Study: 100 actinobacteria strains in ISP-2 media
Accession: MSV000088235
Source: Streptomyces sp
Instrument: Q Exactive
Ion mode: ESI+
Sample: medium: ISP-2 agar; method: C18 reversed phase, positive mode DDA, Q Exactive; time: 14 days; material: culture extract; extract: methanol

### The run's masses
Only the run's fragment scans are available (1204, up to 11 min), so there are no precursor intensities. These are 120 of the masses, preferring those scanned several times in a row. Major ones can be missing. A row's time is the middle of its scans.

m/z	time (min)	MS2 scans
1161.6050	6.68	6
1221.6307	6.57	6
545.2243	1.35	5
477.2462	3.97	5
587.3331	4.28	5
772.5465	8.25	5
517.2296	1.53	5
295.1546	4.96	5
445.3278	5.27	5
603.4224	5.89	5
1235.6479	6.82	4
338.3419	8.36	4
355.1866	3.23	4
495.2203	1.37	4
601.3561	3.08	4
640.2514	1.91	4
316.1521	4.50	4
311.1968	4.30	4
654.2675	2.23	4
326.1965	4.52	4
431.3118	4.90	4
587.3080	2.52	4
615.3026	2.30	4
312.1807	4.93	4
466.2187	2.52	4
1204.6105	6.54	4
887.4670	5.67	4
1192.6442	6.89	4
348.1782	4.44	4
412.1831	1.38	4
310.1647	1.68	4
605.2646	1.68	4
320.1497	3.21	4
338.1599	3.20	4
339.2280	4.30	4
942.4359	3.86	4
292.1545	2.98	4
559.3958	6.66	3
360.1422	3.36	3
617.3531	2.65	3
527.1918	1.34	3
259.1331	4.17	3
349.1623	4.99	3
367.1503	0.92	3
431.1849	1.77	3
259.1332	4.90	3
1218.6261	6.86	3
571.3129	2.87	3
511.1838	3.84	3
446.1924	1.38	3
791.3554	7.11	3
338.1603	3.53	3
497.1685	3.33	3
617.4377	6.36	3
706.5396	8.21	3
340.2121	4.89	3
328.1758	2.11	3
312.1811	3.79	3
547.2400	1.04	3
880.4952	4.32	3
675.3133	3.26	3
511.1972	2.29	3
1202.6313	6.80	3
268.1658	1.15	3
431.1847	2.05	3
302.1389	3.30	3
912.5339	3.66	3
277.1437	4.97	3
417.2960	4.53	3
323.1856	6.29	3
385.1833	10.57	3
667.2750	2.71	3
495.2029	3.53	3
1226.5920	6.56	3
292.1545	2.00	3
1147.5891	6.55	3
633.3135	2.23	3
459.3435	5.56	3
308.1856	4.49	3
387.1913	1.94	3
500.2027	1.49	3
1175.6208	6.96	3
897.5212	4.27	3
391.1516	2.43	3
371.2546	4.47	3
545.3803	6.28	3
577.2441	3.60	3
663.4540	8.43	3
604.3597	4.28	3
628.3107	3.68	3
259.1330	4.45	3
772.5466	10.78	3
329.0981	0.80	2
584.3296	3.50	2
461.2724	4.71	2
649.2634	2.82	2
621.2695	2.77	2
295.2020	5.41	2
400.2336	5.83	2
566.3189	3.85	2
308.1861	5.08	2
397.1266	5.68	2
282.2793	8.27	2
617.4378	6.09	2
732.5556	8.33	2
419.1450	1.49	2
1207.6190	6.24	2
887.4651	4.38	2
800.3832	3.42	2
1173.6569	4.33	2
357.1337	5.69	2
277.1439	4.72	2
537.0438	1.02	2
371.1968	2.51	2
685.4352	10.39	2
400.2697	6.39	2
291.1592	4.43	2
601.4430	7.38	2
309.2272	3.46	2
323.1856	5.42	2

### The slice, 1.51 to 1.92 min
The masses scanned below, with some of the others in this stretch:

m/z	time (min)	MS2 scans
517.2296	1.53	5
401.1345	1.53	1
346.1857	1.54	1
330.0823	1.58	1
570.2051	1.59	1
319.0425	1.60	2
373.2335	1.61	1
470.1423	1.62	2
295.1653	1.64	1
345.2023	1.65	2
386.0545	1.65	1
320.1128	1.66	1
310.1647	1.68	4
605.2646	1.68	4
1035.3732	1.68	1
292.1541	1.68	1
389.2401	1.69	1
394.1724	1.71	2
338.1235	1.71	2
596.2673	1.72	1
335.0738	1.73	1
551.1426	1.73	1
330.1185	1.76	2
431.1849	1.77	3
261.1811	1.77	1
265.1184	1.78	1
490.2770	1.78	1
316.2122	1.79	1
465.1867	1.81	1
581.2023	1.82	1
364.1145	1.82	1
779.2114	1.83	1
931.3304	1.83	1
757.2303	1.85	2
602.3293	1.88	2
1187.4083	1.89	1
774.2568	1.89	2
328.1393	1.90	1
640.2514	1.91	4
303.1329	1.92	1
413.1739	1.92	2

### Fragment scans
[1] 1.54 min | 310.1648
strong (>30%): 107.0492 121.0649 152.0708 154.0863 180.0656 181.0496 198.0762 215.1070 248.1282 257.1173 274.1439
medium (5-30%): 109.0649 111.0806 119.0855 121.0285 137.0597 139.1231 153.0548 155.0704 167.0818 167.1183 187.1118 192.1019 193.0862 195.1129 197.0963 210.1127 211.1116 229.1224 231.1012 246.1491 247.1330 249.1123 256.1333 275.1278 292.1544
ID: Composition C16H24NO5+; not identified further. Confidence 1.00.
Peaks: 107.0492: C7H7O+; 109.0649: C7H9O+; 111.0806: C7H11O+; 119.0855: C9H11+; 121.0285: C7H5O2+; 121.0649: C8H9O+; 137.0597: C8H9O2+; 152.0708: C8H10NO2+; 153.0548: C8H9O3+; 154.0863: C8H12NO2+; 155.0704: C8H11O3+; 180.0656: C9H10NO3+; 181.0496: C9H9O4+; 187.1118: C13H15O+; 192.1019: C11H14NO2+; 193.0862: C11H13O3+; 197.0963: C14H13O+; 198.0762: C9H12NO4+; 210.1127: C11H16NO3+; 211.1116: C15H15O+; 215.1070: C14H15O2+; 229.1224: C15H17O2+; 231.1012: C14H15O3+; 246.1491: C15H20NO2+ (CH2O2 + H2O lost); 247.1330: C15H19O3+ (CH5NO2 lost); 248.1282: C14H18NO3+ (C2H6O2 lost); 249.1123: C14H17O4+ (C2H7NO lost); 256.1333: C16H18NO2+ (3 H2O lost); 257.1173: C16H17O3+ (2 H2O + NH3 lost); 274.1439: C16H20NO3+ (2 H2O lost); 275.1278: C16H19O4+ (H2O + NH3 lost); 292.1544: C16H22NO4+ (H2O lost)

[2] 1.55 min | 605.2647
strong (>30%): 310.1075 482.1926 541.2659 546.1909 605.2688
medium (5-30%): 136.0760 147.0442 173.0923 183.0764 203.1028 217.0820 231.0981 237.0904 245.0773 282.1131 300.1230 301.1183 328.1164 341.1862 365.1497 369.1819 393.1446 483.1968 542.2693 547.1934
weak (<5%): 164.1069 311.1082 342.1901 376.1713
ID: Losses from the precursor: C3H9N to 546.1909. By mass alone: 173.0923 C7H13N2O3+, 136.0760 C8H10NO+.

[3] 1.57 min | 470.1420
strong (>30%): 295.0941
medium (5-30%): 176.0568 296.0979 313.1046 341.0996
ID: C20H20N7O7+; most likely C20H19N7O7 as [M+H]+. No structure assigned. Confidence 0.98.
Possible structures for C20H19N7O7 [M+H]+ (probability): N=c1nc(O)c2nc(CN(C=O)c3ccc(C(=O)NC(CCC(=O)O)C(=O)O)cc3)cnc2[nH]1 0.45; not listed 0.55
Peaks: 176.0568: C7H6N5O+; 341.0996: C15H13N6O4+

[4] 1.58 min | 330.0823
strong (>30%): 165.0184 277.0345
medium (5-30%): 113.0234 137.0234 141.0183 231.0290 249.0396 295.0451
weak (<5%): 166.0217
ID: Composition C13H16NO9+; not identified further. Confidence 0.99.
Peaks: 113.0234: C5H5O3+; 137.0234: C7H5O3+; 141.0183: C6H5O4+; 165.0184: C8H5O4+; 231.0290: C12H7O5+; 249.0396: C12H9O6+; 277.0345: C13H9O7+ (2 H2O + NH3 lost); 295.0451: C13H11O8+ (H2O + NH3 lost)

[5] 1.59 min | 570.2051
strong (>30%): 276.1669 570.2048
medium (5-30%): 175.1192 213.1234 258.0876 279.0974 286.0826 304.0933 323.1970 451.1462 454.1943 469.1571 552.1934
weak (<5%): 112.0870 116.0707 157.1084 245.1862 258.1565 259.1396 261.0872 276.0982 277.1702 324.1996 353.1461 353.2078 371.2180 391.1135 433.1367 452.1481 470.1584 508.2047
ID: Losses from the precursor: H2O to 552.1934.

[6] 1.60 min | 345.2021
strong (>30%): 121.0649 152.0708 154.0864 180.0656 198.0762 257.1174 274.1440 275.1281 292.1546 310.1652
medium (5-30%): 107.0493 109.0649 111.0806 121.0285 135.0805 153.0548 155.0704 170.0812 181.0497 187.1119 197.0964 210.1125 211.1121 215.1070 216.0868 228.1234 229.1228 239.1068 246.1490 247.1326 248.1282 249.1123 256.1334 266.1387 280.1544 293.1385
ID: C16H29N2O6+; most likely C16H25NO6 as [M+NH4]+. No structure assigned. Confidence 0.86.
Peaks: 107.0493: C7H7O+; 109.0649: C7H9O+; 111.0806: C7H11O+; 121.0285: C7H5O2+; 121.0649: C8H9O+; 135.0805: C9H11O+; 152.0708: C8H10NO2+; 153.0548: C8H9O3+; 154.0864: C8H12NO2+; 155.0704: C8H11O3+; 170.0812: C8H12NO3+; 180.0656: C9H10NO3+; 181.0497: C9H9O4+; 187.1119: C13H15O+; 197.0964: C14H13O+; 198.0762: C9H12NO4+; 210.1125: C11H16NO3+; 211.1121: C15H15O+; 215.1070: C14H15O2+; 216.0868: C9H14NO5+; 228.1234: C11H18NO4+; 229.1228: C15H17O2+; 246.1490: C15H20NO2+; 247.1326: C15H19O3+; 248.1282: C14H18NO3+; 249.1123: C14H17O4+; 256.1334: C16H18NO2+; 266.1387: C14H20NO4+; 274.1440: C16H20NO3+; 280.1544: C15H22NO4+; 292.1546: C16H22NO4+ (2 H2O + NH3 lost); 310.1652: C16H24NO5+ (H2O + NH3 lost)

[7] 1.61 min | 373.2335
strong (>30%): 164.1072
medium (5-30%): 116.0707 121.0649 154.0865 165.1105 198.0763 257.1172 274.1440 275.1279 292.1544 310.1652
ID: Candidate ion formulas, none certain: C18H33N2O6+, score 0.27. By mass alone: 164.1072 C10H14NO+, 154.0865 C8H12NO2+, 116.0707 C5H10NO2+.

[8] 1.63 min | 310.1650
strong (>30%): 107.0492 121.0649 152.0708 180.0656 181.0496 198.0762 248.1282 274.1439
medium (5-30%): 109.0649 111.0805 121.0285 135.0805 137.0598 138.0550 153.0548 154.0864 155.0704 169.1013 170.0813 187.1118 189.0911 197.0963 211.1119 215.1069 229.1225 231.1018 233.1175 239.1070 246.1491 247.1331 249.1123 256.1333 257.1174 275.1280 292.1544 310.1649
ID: Appears at about the same time as scan 6, and the two masses fit one molecule, C16H25NO6, as [M+NH4]+ there and [M+H-H2O]+ here. The ion is then C16H24NO5+.
Peaks: 107.0492: C7H7O+; 109.0649: C7H9O+; 111.0805: C7H11O+; 121.0285: C7H5O2+; 121.0649: C8H9O+; 135.0805: C9H11O+; 137.0598: C8H9O2+; 138.0550: C7H8NO2+; 152.0708: C8H10NO2+; 153.0548: C8H9O3+; 154.0864: C8H12NO2+; 155.0704: C8H11O3+; 169.1013: C13H13+; 170.0813: C8H12NO3+; 180.0656: C9H10NO3+; 181.0496: C9H9O4+; 187.1118: C13H15O+; 189.0911: C12H13O2+; 197.0963: C14H13O+; 198.0762: C9H12NO4+; 211.1119: C15H15O+; 215.1069: C14H15O2+; 229.1225: C15H17O2+; 231.1018: C14H15O3+; 233.1175: C14H17O3+ (C2H7NO2 lost); 239.1070: C16H15O2+; 246.1491: C15H20NO2+ (CH2O2 + H2O lost); 247.1331: C15H19O3+ (CH5NO2 lost); 248.1282: C14H18NO3+ (C2H6O2 lost); 249.1123: C14H17O4+ (C2H7NO lost); 256.1333: C16H18NO2+ (3 H2O lost); 257.1174: C16H17O3+ (2 H2O + NH3 lost); 274.1439: C16H20NO3+ (2 H2O lost); 275.1280: C16H19O4+ (H2O + NH3 lost); 292.1544: C16H22NO4+ (H2O lost); 310.1649: C16H24NO5+ precursor

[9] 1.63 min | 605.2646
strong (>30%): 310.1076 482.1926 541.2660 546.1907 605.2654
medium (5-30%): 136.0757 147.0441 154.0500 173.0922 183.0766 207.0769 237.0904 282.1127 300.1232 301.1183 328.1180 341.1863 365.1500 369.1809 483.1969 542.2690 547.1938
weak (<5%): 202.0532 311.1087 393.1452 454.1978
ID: Losses from the precursor: C3H9N to 546.1907. By mass alone: 173.0922 C7H13N2O3+.

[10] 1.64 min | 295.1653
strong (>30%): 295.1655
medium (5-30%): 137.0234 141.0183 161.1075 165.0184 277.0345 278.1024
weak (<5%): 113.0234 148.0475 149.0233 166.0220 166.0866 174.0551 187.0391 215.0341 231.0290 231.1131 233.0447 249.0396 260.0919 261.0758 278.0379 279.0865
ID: Composition C15H23N2O4+; not identified further. A better scan would help confirm this.

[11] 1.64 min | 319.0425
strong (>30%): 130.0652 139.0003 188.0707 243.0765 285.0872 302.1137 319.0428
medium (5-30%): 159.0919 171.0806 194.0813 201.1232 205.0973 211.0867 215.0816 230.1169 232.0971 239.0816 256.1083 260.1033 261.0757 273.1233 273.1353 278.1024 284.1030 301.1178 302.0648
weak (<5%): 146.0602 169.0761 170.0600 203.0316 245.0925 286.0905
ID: Composition C13H12NaO8+; not identified further. A better scan would help confirm this. Some main peaks are unassigned, so the spectrum may be mixed.

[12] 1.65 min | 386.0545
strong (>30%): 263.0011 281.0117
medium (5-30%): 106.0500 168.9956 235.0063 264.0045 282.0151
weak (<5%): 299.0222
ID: Candidate ion formulas, none certain: C15H16NO9S+, score 0.61. The first would be C15H15NO9S as [M+H]+. If C15H16NO9S+: assigned product ions: 299.0222 C12H11O7S+, 281.0117 C12H9O6S+, 263.0011 C12H7O5S+, 235.0063 C11H7O4S+, 168.9956 C7H5O3S+, 106.0500 C3H8NO3+.

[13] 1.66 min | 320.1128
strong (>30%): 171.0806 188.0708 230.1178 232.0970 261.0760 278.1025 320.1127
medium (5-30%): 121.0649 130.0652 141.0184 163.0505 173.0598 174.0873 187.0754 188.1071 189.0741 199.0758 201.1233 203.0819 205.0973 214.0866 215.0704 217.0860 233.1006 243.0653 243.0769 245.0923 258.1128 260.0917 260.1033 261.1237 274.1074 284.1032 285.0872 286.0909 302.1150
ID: C16H18NO6+; most likely C16H17NO6 as [M+H]+. No structure assigned. Confidence 0.95.
Peaks: 121.0649: C8H9O+; 130.0652: C9H8N+; 141.0184: C6H5O4+; 171.0806: C12H11O+; 173.0598: C11H9O2+; 187.0754: C12H11O2+; 188.0708: C11H10NO2+; 188.1071: C12H14NO+; 199.0758: C13H11O2+; 214.0866: C13H12NO2+; 215.0704: C13H11O3+; 217.0860: C13H13O3+; 230.1178: C14H16NO2+ (C2H2O4 lost); 232.0970: C13H14NO3+ (C3H4O3 lost); 243.0653: C14H11O4+ (C2H7NO2 lost); 258.1128: C15H16NO3+ (CH2O3 lost); 260.0917: C14H14NO4+ (C2H4O2 lost); 261.0760: C14H13O5+ (C2H5NO lost); 274.1074: C15H16NO4+ (CH2O2 lost); 278.1025: C14H16NO5+ (C2H2O lost); 320.1127: C16H18NO6+ precursor

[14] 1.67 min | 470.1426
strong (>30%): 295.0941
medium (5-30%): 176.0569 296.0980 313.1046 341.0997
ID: C20H20N7O7+; most likely C20H19N7O7 as [M+H]+. No structure assigned. Confidence 0.97. Likely class: Carboxylic acids and derivatives.
Possible structures for C20H19N7O7 [M+H]+ (probability): N=c1nc(O)c2nc(CN(C=O)c3ccc(C(=O)NC(CCC(=O)O)C(=O)O)cc3)cnc2[nH]1 0.45; not listed 0.55
Peaks: 176.0569: C7H6N5O+; 341.0997: C15H13N6O4+

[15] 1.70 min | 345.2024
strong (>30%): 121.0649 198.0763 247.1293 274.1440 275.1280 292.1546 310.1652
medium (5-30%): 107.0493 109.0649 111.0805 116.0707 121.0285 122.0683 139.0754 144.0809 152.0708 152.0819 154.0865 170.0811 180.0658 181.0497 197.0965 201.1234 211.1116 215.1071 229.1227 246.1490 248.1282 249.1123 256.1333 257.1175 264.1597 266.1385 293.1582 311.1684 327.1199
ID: C16H29N2O6+; most likely C16H25NO6 as [M+NH4]+. No structure assigned. Confidence 0.84.
Peaks: 107.0493: C7H7O+; 109.0649: C7H9O+; 111.0805: C7H11O+; 116.0707: C5H10NO2+; 121.0285: C7H5O2+; 121.0649: C8H9O+; 139.0754: C8H11O2+; 144.0809: C10H10N+; 152.0708: C8H10NO2+; 154.0865: C8H12NO2+; 170.0811: C8H12NO3+; 180.0658: C9H10NO3+; 181.0497: C9H9O4+; 197.0965: C14H13O+; 198.0763: C9H12NO4+; 201.1234: C9H17N2O3+; 211.1116: C15H15O+; 215.1071: C14H15O2+; 229.1227: C15H17O2+; 246.1490: C15H20NO2+; 247.1293: C10H19N2O5+ (C6H10O lost); 248.1282: C14H18NO3+; 249.1123: C14H17O4+; 256.1333: C16H18NO2+; 264.1597: C15H22NO3+; 266.1385: C14H20NO4+; 274.1440: C16H20NO3+; 292.1546: C16H22NO4+ (2 H2O + NH3 lost); 310.1652: C16H24NO5+ (H2O + NH3 lost)

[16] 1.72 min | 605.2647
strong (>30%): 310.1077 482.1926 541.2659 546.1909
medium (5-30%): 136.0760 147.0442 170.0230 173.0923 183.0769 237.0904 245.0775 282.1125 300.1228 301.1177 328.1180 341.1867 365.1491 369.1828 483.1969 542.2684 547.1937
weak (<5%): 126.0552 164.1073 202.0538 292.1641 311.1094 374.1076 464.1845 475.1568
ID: Losses from the precursor: C3H9N to 546.1909. By mass alone: 173.0923 C7H13N2O3+, 136.0760 C8H10NO+.

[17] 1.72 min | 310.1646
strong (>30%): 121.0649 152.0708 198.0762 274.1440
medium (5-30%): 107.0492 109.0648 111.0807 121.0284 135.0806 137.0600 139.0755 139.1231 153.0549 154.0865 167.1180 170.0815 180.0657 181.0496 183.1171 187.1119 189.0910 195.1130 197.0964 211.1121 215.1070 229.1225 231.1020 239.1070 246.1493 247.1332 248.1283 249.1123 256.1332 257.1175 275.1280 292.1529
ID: Comes out with scan 6, and together they fit one molecule, C16H25NO6, as [M+NH4]+ there and [M+H-H2O]+ here. So this ion is probably C16H24NO5+.
Peaks: 107.0492: C7H7O+; 109.0648: C7H9O+; 111.0807: C7H11O+; 121.0284: C7H5O2+; 121.0649: C8H9O+; 135.0806: C9H11O+; 137.0600: C8H9O2+; 139.0755: C8H11O2+; 152.0708: C8H10NO2+; 153.0549: C8H9O3+; 154.0865: C8H12NO2+; 170.0815: C8H12NO3+; 180.0657: C9H10NO3+; 181.0496: C9H9O4+; 183.1171: C14H15+; 187.1119: C13H15O+; 189.0910: C12H13O2+; 197.0964: C14H13O+; 198.0762: C9H12NO4+; 211.1121: C15H15O+; 215.1070: C14H15O2+; 229.1225: C15H17O2+; 231.1020: C14H15O3+; 239.1070: C16H15O2+; 246.1493: C15H20NO2+ (CH2O2 + H2O lost); 247.1332: C15H19O3+ (CH5NO2 lost); 248.1283: C14H18NO3+ (C2H6O2 lost); 249.1123: C14H17O4+ (C2H7NO lost); 256.1332: C16H18NO2+ (3 H2O lost); 257.1175: C16H17O3+ (2 H2O + NH3 lost); 274.1440: C16H20NO3+ (2 H2O lost); 275.1280: C16H19O4+ (H2O + NH3 lost)

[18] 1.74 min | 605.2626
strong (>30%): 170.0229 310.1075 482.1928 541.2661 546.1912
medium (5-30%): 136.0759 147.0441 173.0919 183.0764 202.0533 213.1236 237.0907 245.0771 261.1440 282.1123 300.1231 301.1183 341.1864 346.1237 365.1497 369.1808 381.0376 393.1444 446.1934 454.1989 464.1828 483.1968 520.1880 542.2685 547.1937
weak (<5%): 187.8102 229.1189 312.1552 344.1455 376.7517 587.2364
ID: Losses from the precursor: C3H9N to 546.1912. By mass alone: 173.0919 C7H13N2O3+, 136.0759 C8H10NO+.

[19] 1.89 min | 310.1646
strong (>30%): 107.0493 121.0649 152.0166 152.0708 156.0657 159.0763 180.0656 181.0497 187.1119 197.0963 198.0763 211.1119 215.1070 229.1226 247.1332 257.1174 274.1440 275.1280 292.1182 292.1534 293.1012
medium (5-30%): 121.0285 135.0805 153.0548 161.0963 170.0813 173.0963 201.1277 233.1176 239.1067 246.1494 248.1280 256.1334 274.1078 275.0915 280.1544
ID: This mass peaks at the same time as that of scan 6, and the two masses fit one molecule, C16H25NO6, as [M+NH4]+ there and [M+H-H2O]+ here. So this ion is probably C16H24NO5+.
Peaks: 107.0493: C7H7O+; 121.0285: C7H5O2+; 121.0649: C8H9O+; 135.0805: C9H11O+; 152.0708: C8H10NO2+; 153.0548: C8H9O3+; 156.0657: C7H10NO3+; 161.0963: C11H13O+; 170.0813: C8H12NO3+; 173.0963: C12H13O+; 180.0656: C9H10NO3+; 181.0497: C9H9O4+; 187.1119: C13H15O+; 197.0963: C14H13O+; 198.0763: C9H12NO4+; 201.1277: C14H17O+; 211.1119: C15H15O+; 215.1070: C14H15O2+; 229.1226: C15H17O2+; 233.1176: C14H17O3+ (C2H7NO2 lost); 239.1067: C16H15O2+; 246.1494: C15H20NO2+ (CH2O2 + H2O lost); 247.1332: C15H19O3+ (CH5NO2 lost); 248.1280: C14H18NO3+ (C2H6O2 lost); 256.1334: C16H18NO2+ (3 H2O lost); 257.1174: C16H17O3+ (2 H2O + NH3 lost); 274.1440: C16H20NO3+ (2 H2O lost); 275.1280: C16H19O4+ (H2O + NH3 lost); 280.1544: C15H22NO4+ (CH2O lost); 292.1534: C16H22NO4+ (H2O lost)

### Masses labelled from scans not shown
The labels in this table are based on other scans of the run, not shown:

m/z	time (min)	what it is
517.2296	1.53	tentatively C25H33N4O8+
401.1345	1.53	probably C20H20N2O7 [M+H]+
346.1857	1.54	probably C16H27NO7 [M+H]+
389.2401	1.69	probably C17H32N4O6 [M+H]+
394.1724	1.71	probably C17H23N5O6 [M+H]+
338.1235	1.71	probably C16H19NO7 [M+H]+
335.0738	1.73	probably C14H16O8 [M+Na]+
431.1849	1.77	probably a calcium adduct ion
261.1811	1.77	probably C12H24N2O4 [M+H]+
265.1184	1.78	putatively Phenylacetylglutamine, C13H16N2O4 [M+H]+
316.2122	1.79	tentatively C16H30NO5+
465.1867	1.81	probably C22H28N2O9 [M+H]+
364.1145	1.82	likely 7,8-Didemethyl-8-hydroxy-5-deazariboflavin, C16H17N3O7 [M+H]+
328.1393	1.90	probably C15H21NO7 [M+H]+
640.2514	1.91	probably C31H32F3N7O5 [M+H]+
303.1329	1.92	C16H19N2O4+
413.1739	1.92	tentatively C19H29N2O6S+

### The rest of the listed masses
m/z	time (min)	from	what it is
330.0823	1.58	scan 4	C13H16NO9+
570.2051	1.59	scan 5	unknown
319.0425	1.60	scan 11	probably C13H12NaO8+ (the spectrum may be mixed)
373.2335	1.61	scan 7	unknown
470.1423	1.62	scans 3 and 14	probably C20H19N7O7 [M+H]+
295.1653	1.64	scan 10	probably C15H23N2O4+
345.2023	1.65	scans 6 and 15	probably C16H25NO6 [M+NH4]+
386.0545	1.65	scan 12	unknown
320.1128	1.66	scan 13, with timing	probably [M+H-H2O]+ of the molecule that gives 338.1235 (C16H19NO7)
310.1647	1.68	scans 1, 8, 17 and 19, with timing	probably [M+H-H2O]+ of the molecule that gives 345.2023 (C16H25NO6)
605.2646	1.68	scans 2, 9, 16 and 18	unknown
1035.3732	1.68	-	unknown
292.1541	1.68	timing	probably [M+H-2H2O]+ of the molecule that gives 345.2023 (C16H25NO6)
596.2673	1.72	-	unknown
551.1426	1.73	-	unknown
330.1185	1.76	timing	probably [M+NH4]+ of the molecule that gives 335.0738 (C14H16O8)
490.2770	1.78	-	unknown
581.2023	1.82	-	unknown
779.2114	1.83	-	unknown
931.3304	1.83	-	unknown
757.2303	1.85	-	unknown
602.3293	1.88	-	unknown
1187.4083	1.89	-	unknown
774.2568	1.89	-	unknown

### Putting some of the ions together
- At 1.65 min, 3 masses probably come from one molecule, C16H25NO6: 345.2023 [M+NH4]+, 310.1647 [M+H-H2O]+ and 292.1541 [M+H-2H2O]+.
- At 1.71 min, 2 masses probably come from one molecule, C16H19NO7: 338.1235 [M+H]+ and 320.1128 [M+H-H2O]+.
- At 1.73 min, 2 masses probably come from one molecule, C14H16O8: 335.0738 [M+Na]+ and 330.1185 [M+NH4]+.